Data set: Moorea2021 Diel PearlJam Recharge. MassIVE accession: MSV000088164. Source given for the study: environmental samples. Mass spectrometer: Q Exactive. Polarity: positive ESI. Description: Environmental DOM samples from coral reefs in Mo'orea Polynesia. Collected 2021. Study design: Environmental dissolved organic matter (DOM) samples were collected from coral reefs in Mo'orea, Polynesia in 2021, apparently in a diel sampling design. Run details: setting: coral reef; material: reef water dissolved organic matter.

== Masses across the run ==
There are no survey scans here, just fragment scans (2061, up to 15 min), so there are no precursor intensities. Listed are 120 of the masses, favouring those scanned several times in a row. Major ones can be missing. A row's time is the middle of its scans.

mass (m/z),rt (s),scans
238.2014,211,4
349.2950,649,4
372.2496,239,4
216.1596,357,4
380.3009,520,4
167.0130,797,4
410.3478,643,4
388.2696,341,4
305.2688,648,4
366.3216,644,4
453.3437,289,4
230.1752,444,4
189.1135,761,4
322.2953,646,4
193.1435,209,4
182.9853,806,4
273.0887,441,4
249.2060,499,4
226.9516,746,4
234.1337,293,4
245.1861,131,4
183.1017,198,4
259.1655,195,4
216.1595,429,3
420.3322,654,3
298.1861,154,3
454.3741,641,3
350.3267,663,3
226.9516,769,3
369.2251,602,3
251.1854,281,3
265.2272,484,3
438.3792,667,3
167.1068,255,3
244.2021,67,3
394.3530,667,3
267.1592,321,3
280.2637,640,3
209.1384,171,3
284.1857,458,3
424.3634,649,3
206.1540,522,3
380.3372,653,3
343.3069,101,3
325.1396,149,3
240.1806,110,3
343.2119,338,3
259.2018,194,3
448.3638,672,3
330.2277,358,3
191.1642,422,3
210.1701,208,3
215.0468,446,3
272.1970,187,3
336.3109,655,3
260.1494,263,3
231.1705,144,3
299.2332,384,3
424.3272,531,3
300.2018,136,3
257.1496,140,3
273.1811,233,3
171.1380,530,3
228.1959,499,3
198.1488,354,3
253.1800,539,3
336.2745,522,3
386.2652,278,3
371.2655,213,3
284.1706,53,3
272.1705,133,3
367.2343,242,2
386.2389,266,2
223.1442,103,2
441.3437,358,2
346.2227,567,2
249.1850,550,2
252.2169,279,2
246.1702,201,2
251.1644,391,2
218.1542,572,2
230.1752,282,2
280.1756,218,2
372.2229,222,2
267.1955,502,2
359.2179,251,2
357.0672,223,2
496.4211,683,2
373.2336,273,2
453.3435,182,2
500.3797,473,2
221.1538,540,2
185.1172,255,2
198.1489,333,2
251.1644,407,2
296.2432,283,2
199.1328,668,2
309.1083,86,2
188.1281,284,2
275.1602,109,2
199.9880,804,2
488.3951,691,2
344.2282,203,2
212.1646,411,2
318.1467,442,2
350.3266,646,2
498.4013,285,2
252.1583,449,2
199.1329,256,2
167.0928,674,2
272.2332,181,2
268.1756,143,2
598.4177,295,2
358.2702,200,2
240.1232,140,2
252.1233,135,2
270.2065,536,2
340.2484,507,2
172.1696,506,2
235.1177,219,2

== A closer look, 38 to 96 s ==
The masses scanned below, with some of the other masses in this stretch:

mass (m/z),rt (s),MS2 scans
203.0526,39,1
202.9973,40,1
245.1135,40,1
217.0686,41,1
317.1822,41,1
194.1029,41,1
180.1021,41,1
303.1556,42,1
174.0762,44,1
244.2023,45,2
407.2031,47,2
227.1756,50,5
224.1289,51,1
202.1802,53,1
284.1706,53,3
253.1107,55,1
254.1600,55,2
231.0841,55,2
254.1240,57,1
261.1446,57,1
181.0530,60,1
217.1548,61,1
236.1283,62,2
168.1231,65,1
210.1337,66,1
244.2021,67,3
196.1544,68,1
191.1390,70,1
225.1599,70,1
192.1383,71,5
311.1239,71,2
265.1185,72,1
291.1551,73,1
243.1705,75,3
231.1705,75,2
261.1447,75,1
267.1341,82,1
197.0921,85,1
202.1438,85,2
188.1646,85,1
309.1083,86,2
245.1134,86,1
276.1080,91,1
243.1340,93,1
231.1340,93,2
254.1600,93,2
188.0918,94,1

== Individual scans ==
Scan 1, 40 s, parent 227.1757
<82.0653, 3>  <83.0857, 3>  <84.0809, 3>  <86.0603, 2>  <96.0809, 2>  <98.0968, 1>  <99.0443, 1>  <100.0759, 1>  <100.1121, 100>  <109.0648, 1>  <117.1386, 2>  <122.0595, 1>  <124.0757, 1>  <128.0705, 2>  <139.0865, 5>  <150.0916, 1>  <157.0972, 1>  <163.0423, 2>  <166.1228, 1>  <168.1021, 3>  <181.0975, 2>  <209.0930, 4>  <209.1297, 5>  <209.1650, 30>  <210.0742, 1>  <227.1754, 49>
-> Ion formula C12H23N2O2+; adduct and structure open. (p = 1.00).
Peak formulas, by exact mass: 227.1754 = precursor | 209.1650 = C12H21N2O+ (H2O lost) | 139.0865 = C7H11N2O+ (C5H12O lost) | 100.1121 = C6H14N+

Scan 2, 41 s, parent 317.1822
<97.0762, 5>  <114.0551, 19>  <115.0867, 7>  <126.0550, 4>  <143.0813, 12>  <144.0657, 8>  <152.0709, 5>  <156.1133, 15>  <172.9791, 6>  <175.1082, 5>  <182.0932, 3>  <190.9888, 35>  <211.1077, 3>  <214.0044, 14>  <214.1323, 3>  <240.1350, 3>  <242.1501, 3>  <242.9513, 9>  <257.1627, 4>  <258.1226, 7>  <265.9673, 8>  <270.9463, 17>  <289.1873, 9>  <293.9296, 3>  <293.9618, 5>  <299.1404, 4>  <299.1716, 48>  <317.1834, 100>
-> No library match. No formula scored well. Losses from the precursor: H2O to 299.1716, CO to 289.1873. Fragments with one fitting formula: 156.1133 C7H14N3O+, 152.0709 C8H10NO2+, 144.0657 C6H10NO3+, 143.0813 C6H11N2O2+, 126.0550 C6H8NO2+, 115.0867 C5H11N2O+, 114.0551 C5H8NO2+, 97.0762 C5H9N2+.

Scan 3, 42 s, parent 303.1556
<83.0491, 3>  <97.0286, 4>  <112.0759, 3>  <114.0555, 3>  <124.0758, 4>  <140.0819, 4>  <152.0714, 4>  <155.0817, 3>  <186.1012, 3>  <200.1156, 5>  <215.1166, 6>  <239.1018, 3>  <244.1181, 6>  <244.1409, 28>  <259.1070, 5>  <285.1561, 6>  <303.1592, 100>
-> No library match. No formula scored well. Fragments with one fitting formula: 155.0817 C7H11N2O2+, 140.0819 C6H10N3O+, 124.0758 C7H10NO+, 114.0555 C5H8NO2+, 112.0759 C6H10NO+, 97.0286 C5H5O2+, 83.0491 C5H7O+.

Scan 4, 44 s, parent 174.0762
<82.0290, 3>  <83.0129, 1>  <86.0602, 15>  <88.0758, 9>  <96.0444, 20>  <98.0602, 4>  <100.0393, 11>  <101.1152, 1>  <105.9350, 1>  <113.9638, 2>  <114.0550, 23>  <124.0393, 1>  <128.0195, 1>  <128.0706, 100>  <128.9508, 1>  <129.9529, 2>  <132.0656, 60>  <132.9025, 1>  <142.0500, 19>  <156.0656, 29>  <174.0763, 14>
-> Ion C7H12NO4+, likely [M+H]+ of C7H11NO4; structure open. (p = 1.00). Class: Carboxylic acids and derivatives.
Peak formulas, by exact mass: 174.0763 = precursor | 156.0656 = C7H10NO3+ (H2O lost) | 142.0500 = C6H8NO3+ (CH4O lost) | 132.0656 = C5H10NO3+ (C2H2O lost) | 128.0706 = C6H10NO2+ (CH2O2 lost) | 114.0550 = C5H8NO2+ (C2H4O2 lost) | 100.0393 = C4H6NO2+ (C3H6O2 lost) | 96.0444 = C5H6NO+ (C2H6O3 lost) | 88.0758 = C4H10NO+ (C3H2O3 lost) | 86.0602 = C4H8NO+ (C3H4O3 lost)

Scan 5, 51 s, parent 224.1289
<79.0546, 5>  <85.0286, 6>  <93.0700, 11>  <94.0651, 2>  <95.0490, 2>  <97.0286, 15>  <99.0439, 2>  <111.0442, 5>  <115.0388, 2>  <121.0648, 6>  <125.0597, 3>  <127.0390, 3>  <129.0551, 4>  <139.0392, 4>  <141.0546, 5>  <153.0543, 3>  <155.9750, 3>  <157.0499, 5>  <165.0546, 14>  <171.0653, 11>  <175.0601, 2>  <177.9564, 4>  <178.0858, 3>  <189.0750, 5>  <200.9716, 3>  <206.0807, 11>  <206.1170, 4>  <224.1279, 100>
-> Ion formula C12H18NO3+; adduct and structure open. (p = 0.99).
Peak formulas, by exact mass: 224.1279 = precursor | 206.1170 = C12H16NO2+ (H2O lost) | 178.0858 = C10H12NO2+ (C2H6O lost) | 165.0546 = C9H9O3+ (C3H9N lost) | 153.0543 = C8H9O3+ (C4H9N lost) | 141.0546 = C7H9O3+ (C5H9N lost) | 139.0392 = C7H7O3+ (C5H11N lost) | 129.0551 = C6H9O3+ (C6H9N lost) | 127.0390 = C6H7O3+ (C6H11N lost) | 125.0597 = C7H9O2+ (C5H9NO lost) | 121.0648 = C8H9O+ | 115.0388 = C5H7O3+ | 111.0442 = C6H7O2+ | 99.0439 = C5H7O2+ | 97.0286 = C5H5O2+ | 95.0490 = C6H7O+ | 94.0651 = C6H8N+ | 93.0700 = C7H9+ | 85.0286 = C4H5O2+ | 79.0546 = C6H7+

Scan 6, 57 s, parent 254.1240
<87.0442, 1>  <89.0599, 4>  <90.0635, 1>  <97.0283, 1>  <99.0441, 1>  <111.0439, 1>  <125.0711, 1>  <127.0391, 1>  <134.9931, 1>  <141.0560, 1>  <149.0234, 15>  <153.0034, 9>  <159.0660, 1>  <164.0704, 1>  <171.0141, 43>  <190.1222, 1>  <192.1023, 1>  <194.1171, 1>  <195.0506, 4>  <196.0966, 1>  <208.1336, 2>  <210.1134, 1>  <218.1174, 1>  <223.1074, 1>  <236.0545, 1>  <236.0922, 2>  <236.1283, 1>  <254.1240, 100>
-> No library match. No formula scored well. Losses from the precursor: C3H9N to 195.0506. Fragments with one fitting formula: 89.0599 C4H9O2+.

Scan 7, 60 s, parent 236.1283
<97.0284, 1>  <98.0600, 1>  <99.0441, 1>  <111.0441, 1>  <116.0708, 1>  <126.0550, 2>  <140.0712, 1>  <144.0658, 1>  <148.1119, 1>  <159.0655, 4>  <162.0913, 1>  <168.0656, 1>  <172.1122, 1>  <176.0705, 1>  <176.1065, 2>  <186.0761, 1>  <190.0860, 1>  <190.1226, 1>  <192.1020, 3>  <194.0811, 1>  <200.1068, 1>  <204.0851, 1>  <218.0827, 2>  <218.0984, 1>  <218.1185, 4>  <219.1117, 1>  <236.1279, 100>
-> Ion formula C13H18NO3+; adduct and structure open. (p = 0.99).
Peak formulas, by exact mass: 236.1279 = precursor | 218.1185 = C13H16NO2+ (H2O lost) | 200.1068 = C13H14NO+ (2 H2O lost) | 194.0811 = C10H12NO3+ (C3H6 lost) | 192.1020 = C11H14NO2+ (C2H4O lost) | 190.1226 = C12H16NO+ (CH2O2 lost) | 190.0860 = C11H12NO2+ (C2H6O lost) | 176.1065 = C11H14NO+ (C2H4O2 lost) | 176.0705 = C10H10NO2+ (C3H8O lost) | 172.1122 = C12H14N+ (CH2O2 + H2O lost) | 168.0656 = C8H10NO3+ (C5H8 lost) | 162.0913 = C10H12NO+ (C3H6O2 lost) | 148.1119 = C10H14N+ (C3H4O3 lost) | 144.0658 = C6H10NO3+ (C7H8 lost) | 140.0712 = C7H10NO2+ (C6H8O lost) | 126.0550 = C6H8NO2+ | 116.0708 = C5H10NO2+ | 111.0441 = C6H7O2+ | 99.0441 = C5H7O2+ | 98.0600 = C5H8NO+ | 97.0284 = C5H5O2+

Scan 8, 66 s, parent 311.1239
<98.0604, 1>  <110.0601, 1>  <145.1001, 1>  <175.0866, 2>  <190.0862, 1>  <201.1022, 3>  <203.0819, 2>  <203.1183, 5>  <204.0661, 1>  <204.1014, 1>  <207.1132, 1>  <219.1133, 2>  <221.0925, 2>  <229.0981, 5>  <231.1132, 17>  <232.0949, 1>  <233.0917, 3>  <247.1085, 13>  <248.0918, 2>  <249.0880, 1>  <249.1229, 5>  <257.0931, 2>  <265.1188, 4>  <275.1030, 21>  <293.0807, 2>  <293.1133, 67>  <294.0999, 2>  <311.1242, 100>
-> Ion C14H19N2O6+, likely [M+H]+ of C14H18N2O6; structure open. (p = 0.93).
Ranked candidates for C14H18N2O6 [M+H]+: O=C(O)CCCNC1=CC(=O)C(NCCCC(=O)O)=CC1=O (0.14) | O=C(O)CCCCNC=CC1=CC(C(=O)O)=NC(C(=O)O)C1 (in silico) (0.06) | not listed (0.80)
Peak formulas, by exact mass: 311.1242 = precursor | 293.1133 = C14H17N2O5+ (H2O lost) | 275.1030 = C14H15N2O4+ (2 H2O lost) | 265.1188 = C13H17N2O4+ (CH2O2 lost) | 249.1229 = C13H17N2O3+ (CH2O3 lost) | 247.1085 = C13H15N2O3+ (CH2O2 + H2O lost) | 233.0917 = C12H13N2O3+ (C2H6O3 lost) | 231.1132 = C13H15N2O2+ (CH4O4 lost) | 229.0981 = C13H13N2O2+ | 203.1183 = C12H15N2O+

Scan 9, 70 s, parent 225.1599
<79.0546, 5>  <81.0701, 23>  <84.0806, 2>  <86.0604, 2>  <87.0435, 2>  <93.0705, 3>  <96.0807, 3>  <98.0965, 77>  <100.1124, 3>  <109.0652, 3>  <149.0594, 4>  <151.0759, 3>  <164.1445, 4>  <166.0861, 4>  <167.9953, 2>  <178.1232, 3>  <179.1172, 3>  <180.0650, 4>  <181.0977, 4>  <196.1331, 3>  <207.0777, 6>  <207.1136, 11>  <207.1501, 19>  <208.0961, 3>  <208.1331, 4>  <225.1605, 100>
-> Ion formula C12H21N2O2+; adduct and structure open. (p = 1.00).
Peak formulas, by exact mass: 225.1605 = precursor | 208.1331 = C12H18NO2+ (NH3 lost) | 207.1501 = C12H19N2O+ (H2O lost) | 181.0977 = C9H13N2O2+ (C3H8 lost) | 166.0861 = C9H12NO2+ (C3H9N lost) | 164.1445 = C11H18N+ (CH3NO2 lost) | 109.0652 = C7H9O+ | 98.0965 = C6H12N+ | 81.0701 = C6H9+ | 79.0546 = C6H7+

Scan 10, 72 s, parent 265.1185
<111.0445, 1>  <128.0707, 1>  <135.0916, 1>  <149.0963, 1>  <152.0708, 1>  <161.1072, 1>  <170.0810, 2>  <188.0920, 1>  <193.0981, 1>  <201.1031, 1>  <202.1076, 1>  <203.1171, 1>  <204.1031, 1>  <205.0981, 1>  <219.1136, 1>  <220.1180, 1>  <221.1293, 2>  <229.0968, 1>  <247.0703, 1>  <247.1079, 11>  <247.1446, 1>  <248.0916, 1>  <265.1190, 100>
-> Ion formula C13H17N2O4+; adduct and structure open. (p = 1.00).
Peak formulas, by exact mass: 265.1190 = precursor | 248.0916 = C13H14NO4+ (NH3 lost) | 247.1079 = C13H15N2O3+ (H2O lost) | 229.0968 = C13H13N2O2+ (2 H2O lost) | 221.1293 = C12H17N2O2+ (CO2 lost) | 219.1136 = C12H15N2O2+ (CH2O2 lost) | 205.0981 = C11H13N2O2+ (C2H4O2 lost) | 201.1031 = C12H13N2O+ (CH2O2 + H2O lost) | 193.0981 = C10H13N2O2+ (C3H4O2 lost) | 188.0920 = C8H14NO4+ (C5H3N lost) | 170.0810 = C8H12NO3+ (C5H5NO lost) | 161.1072 = C10H13N2+ | 152.0708 = C8H10NO2+ | 149.0963 = C10H13O+ | 135.0916 = C8H11N2+ | 128.0707 = C6H10NO2+ | 111.0445 = C6H7O2+

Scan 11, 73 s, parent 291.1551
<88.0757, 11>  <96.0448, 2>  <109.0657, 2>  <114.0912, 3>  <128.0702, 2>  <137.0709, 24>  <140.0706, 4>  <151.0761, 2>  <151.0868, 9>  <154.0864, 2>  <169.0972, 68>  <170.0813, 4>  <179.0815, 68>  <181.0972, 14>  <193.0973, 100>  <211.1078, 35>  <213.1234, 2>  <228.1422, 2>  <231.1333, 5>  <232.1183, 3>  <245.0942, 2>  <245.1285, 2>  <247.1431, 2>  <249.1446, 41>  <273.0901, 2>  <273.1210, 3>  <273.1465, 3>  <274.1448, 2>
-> Ion C12H23N2O6+, likely [M+H]+ of C12H22N2O6; structure open. (p = 0.96).
Peak formulas, by exact mass: 249.1446 = C10H21N2O5+ (C2H2O lost) | 231.1333 = C10H19N2O4+ (C2H4O2 lost) | 211.1078 = C10H15N2O3+ | 193.0973 = C10H13N2O2+ | 181.0972 = C9H13N2O2+ | 179.0815 = C9H11N2O2+ | 170.0813 = C8H12NO3+ | 169.0972 = C8H13N2O2+ | 151.0868 = C8H11N2O+ | 137.0709 = C7H9N2O+ | 88.0757 = C4H10NO+

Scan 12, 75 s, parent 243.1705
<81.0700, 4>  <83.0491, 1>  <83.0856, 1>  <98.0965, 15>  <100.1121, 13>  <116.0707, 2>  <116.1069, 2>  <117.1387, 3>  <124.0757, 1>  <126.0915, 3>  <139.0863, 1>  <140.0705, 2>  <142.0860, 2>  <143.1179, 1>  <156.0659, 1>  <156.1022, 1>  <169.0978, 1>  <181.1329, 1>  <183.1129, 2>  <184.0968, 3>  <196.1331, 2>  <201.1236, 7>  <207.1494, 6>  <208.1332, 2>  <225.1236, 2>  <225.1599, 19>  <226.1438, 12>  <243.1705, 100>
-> Ion formula C12H23N2O3+; adduct and structure open. (p = 0.95).
Peak formulas, by exact mass: 243.1705 = precursor | 226.1438 = C12H20NO3+ (NH3 lost) | 225.1599 = C12H21N2O2+ (H2O lost) | 208.1332 = C12H18NO2+ (H2O + NH3 lost) | 207.1494 = C12H19N2O+ (2 H2O lost) | 201.1236 = C9H17N2O3+ (C3H6 lost) | 196.1331 = C11H18NO2+ (CH5NO lost) | 184.0968 = C9H14NO3+ (C3H9N lost) | 183.1129 = C9H15N2O2+ (C3H8O lost) | 181.1329 = C10H17N2O+ (C2H6O2 lost) | 169.0978 = C8H13N2O2+ (C4H10O lost) | 156.1022 = C8H14NO2+ (C4H9NO lost) | 156.0659 = C7H10NO3+ (C5H13N lost) | 143.1179 = C7H15N2O+ | 142.0860 = C7H12NO2+ | 140.0705 = C7H10NO2+ | 139.0863 = C7H11N2O+ | 126.0915 = C7H12NO+ | 124.0757 = C7H10NO+ | 117.1387 = C6H17N2+ | 116.1069 = C6H14NO+ | 116.0707 = C5H10NO2+ | 100.1121 = C6H14N+ | 98.0965 = C6H12N+ | 83.0856 = C6H11+ | 83.0491 = C5H7O+ | 81.0700 = C6H9+

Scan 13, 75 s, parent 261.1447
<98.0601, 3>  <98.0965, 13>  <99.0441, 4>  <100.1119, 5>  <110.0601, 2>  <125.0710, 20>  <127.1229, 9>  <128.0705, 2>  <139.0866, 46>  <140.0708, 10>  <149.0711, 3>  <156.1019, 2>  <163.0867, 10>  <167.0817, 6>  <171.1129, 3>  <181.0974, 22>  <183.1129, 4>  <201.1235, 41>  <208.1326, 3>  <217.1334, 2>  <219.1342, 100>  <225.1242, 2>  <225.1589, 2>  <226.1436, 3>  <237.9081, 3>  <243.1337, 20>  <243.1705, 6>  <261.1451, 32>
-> Ion C11H21N2O5+, likely [M+H]+ of C11H20N2O5; structure open. (p = 0.79).
Ranked candidates for C11H20N2O5 [M+H]+: pochonicine, CC(=O)NCC1C(O)C(O)C2C(O)CC(CO)N12 (0.11) | not listed (0.89)
Peak formulas, by exact mass: 261.1451 = precursor | 243.1337 = C11H19N2O4+ (H2O lost) | 219.1342 = C9H19N2O4+ (C2H2O lost) | 201.1235 = C9H17N2O3+ (C2H4O2 lost) | 181.0974 = C9H13N2O2+ | 167.0817 = C8H11N2O2+ | 163.0867 = C9H11N2O+ | 140.0708 = C7H10NO2+ | 139.0866 = C7H11N2O+ | 127.1229 = C7H15N2+ | 125.0710 = C6H9N2O+ | 100.1119 = C6H14N+ | 98.0965 = C6H12N+

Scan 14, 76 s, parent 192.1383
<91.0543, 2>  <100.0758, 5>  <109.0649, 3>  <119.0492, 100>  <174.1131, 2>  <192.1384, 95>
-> Ion formula C12H18NO+; adduct and structure open. (p = 1.00). Class: Benzene and substituted derivatives.
Peak formulas, by exact mass: 192.1384 = precursor | 119.0492 = C8H7O+ (C4H11N lost) | 100.0758 = C5H10NO+ (C7H8 lost)

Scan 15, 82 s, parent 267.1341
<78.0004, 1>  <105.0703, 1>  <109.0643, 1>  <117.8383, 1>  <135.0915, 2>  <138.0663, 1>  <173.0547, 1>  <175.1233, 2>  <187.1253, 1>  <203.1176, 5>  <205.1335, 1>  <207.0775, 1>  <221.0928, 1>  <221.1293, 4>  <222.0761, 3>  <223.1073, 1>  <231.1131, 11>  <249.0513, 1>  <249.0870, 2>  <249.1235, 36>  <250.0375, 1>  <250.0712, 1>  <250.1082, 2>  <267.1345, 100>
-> Ion C13H19N2O4+, likely [M+H]+ of C13H18N2O4; structure open. (p = 0.89).
Peak formulas, by exact mass: 267.1345 = precursor | 250.1082 = C13H16NO4+ (NH3 lost) | 249.1235 = C13H17N2O3+ (H2O lost) | 231.1131 = C13H15N2O2+ (2 H2O lost) | 222.0761 = C11H12NO4+ (C2H7N lost) | 221.1293 = C12H17N2O2+ (CH2O2 lost) | 205.1335 = C12H17N2O+ (CH2O3 lost) | 203.1176 = C12H15N2O+ (CH2O2 + H2O lost) | 175.1233 = C11H15N2+ (C2H4O4 lost) | 135.0915 = C8H11N2+

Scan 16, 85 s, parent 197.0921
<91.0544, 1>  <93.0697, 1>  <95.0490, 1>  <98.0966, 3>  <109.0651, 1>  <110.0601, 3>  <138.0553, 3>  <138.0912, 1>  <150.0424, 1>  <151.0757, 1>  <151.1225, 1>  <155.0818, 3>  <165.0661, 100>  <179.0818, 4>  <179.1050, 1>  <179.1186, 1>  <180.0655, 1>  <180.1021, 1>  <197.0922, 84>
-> Ion formula C9H13N2O3+; adduct and structure open. (p = 0.99).
Peak formulas, by exact mass: 197.0922 = precursor | 179.0818 = C9H11N2O2+ (H2O lost) | 165.0661 = C8H9N2O2+ (CH4O lost)

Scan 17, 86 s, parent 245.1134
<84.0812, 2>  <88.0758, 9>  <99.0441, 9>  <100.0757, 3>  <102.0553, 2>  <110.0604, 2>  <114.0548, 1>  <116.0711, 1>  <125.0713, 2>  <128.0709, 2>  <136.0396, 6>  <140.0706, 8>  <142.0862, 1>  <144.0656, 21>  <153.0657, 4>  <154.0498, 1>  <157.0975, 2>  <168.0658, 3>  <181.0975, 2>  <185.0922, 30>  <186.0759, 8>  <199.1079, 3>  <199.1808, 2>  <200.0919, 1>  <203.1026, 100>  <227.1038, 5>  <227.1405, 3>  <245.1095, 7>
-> Ion formula C10H17N2O5+; adduct and structure open. (p = 1.00). Class: Carboxylic acids and derivatives.
Peak formulas, by exact mass: 227.1038 = C10H15N2O4+ (H2O lost) | 203.1026 = C8H15N2O4+ (C2H2O lost) | 186.0759 = C8H12NO4+ (C2H5NO lost) | 185.0922 = C8H13N2O3+ (C2H4O2 lost) | 153.0657 = C7H9N2O2+ (C3H8O3 lost) | 144.0656 = C6H10NO3+ | 140.0706 = C7H10NO2+ | 136.0396 = C7H6NO2+ | 99.0441 = C5H7O2+ | 88.0758 = C4H10NO+

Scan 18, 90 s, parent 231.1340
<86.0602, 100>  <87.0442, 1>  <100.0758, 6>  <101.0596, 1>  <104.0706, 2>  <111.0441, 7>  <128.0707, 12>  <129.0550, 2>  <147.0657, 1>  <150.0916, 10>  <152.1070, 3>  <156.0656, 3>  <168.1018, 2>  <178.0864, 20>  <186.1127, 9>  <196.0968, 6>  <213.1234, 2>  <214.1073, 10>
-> Ion formula C10H19N2O4+; adduct and structure open. (p = 1.00). Class: Carboxylic acids and derivatives.
Peak formulas, by exact mass: 214.1073 = C10H16NO4+ (NH3 lost) | 196.0968 = C10H14NO3+ (H2O + NH3 lost) | 186.1127 = C9H16NO3+ (CH3NO lost) | 178.0864 = C10H12NO2+ (2 H2O + NH3 lost) | 150.0916 = C9H12NO+ | 128.0707 = C6H10NO2+ | 111.0441 = C6H7O2+ | 100.0758 = C5H10NO+ | 86.0602 = C4H8NO+

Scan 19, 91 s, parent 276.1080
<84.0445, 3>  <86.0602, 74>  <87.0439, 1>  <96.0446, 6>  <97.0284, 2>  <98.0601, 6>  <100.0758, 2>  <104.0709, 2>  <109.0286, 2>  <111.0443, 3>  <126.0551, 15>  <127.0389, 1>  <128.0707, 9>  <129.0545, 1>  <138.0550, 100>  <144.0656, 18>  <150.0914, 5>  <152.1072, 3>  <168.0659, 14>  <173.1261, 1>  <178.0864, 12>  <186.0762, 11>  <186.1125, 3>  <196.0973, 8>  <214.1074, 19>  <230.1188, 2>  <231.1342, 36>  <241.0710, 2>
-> Ion formula C11H18NO7+; adduct and structure open. (p = 1.00). Class: Organooxygen compounds.
Ranked candidates: N-Acetylmuramic Acid, CC(=O)NC1C(O)OC(CO)C(O)C1OC(C)C(=O)O as [M+H-H2O]+ (0.44) | CC(O)=NC1C2OCC(O2)C(O)C1OC(C)C(=O)O as [M+H]+ (0.19) | C=CC(=O)N(C(C)=O)C1C(O)OC(CO)C(O)C1O as [M+H]+ (0.03) | not listed (0.34)
Peak formulas, by exact mass: 214.1074 = C10H16NO4+ (CH2O3 lost) | 196.0973 = C10H14NO3+ (CH4O4 lost) | 186.0762 = C8H12NO4+ (C3H6O3 lost) | 178.0864 = C10H12NO2+ | 168.0659 = C8H10NO3+ | 150.0914 = C9H12NO+ | 144.0656 = C6H10NO3+ | 138.0550 = C7H8NO2+ | 128.0707 = C6H10NO2+ | 126.0551 = C6H8NO2+ | 98.0601 = C5H8NO+ | 96.0446 = C5H6NO+ | 86.0602 = C4H8NO+

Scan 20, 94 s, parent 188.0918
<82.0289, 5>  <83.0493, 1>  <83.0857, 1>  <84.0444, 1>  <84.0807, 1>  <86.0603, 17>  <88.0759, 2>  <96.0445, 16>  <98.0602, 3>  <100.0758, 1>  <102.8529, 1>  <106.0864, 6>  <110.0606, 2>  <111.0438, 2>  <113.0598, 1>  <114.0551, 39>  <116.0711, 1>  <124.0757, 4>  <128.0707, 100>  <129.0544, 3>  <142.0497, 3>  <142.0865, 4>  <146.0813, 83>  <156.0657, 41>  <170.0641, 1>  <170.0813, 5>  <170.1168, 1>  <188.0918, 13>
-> Ion formula C8H14NO4+; adduct and structure open. (p = 1.00). Class: Organooxygen compounds.
Peak formulas, by exact mass: 188.0918 = precursor | 170.0813 = C8H12NO3+ (H2O lost) | 156.0657 = C7H10NO3+ (CH4O lost) | 146.0813 = C6H12NO3+ (C2H2O lost) | 128.0707 = C6H10NO2+ (C2H4O2 lost) | 124.0757 = C7H10NO+ (CH2O2 + H2O lost) | 114.0551 = C5H8NO2+ (C3H6O2 lost) | 106.0864 = C4H12NO2+ (C4H2O2 lost) | 96.0445 = C5H6NO+ (C3H8O3 lost) | 86.0603 = C4H8NO+ | 82.0289 = C4H4NO+

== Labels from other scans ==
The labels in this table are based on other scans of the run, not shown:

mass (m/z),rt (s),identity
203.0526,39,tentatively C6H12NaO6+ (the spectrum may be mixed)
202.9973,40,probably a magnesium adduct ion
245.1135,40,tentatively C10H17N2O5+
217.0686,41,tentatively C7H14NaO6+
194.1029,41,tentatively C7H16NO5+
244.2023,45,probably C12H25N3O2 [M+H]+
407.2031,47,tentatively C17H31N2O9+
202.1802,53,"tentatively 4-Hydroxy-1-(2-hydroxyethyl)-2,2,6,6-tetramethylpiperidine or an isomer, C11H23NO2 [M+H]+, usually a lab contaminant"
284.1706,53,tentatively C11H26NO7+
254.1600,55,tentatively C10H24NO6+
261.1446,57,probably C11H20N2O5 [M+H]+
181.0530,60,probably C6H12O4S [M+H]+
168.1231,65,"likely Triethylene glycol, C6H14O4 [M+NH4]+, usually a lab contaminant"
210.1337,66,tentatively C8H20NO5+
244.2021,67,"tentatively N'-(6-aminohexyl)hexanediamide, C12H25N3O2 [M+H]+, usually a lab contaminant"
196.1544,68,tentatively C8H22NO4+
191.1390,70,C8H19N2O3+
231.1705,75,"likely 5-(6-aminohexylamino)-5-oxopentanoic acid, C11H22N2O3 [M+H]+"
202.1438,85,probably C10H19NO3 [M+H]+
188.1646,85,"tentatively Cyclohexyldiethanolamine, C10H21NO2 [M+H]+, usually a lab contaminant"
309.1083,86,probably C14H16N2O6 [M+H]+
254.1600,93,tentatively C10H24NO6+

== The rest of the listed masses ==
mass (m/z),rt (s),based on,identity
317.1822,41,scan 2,no label
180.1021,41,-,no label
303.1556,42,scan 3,no label
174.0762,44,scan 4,probably C7H11NO4 [M+H]+
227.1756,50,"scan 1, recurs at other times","C12H23N2O2+ (perhaps background, or a peak's tail)"
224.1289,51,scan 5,C12H18NO3+
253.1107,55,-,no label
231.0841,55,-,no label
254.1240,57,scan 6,no label
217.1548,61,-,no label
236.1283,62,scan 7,C13H18NO3+
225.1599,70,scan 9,C12H21N2O2+
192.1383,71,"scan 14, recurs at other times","C12H18NO+ (perhaps background, or a peak's tail)"
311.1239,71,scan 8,probably C14H18N2O6 [M+H]+
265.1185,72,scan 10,C13H17N2O4+
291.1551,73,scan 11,probably C12H22N2O6 [M+H]+
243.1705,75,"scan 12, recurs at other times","C12H23N2O3+ (perhaps background, or a peak's tail)"
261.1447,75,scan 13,probably C11H20N2O5 [M+H]+
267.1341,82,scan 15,probably C13H18N2O4 [M+H]+
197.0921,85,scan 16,C9H13N2O3+
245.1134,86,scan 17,C10H17N2O5+
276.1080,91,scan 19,C11H18NO7+
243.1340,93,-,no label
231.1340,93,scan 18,C10H19N2O4+
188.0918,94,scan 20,C8H14NO4+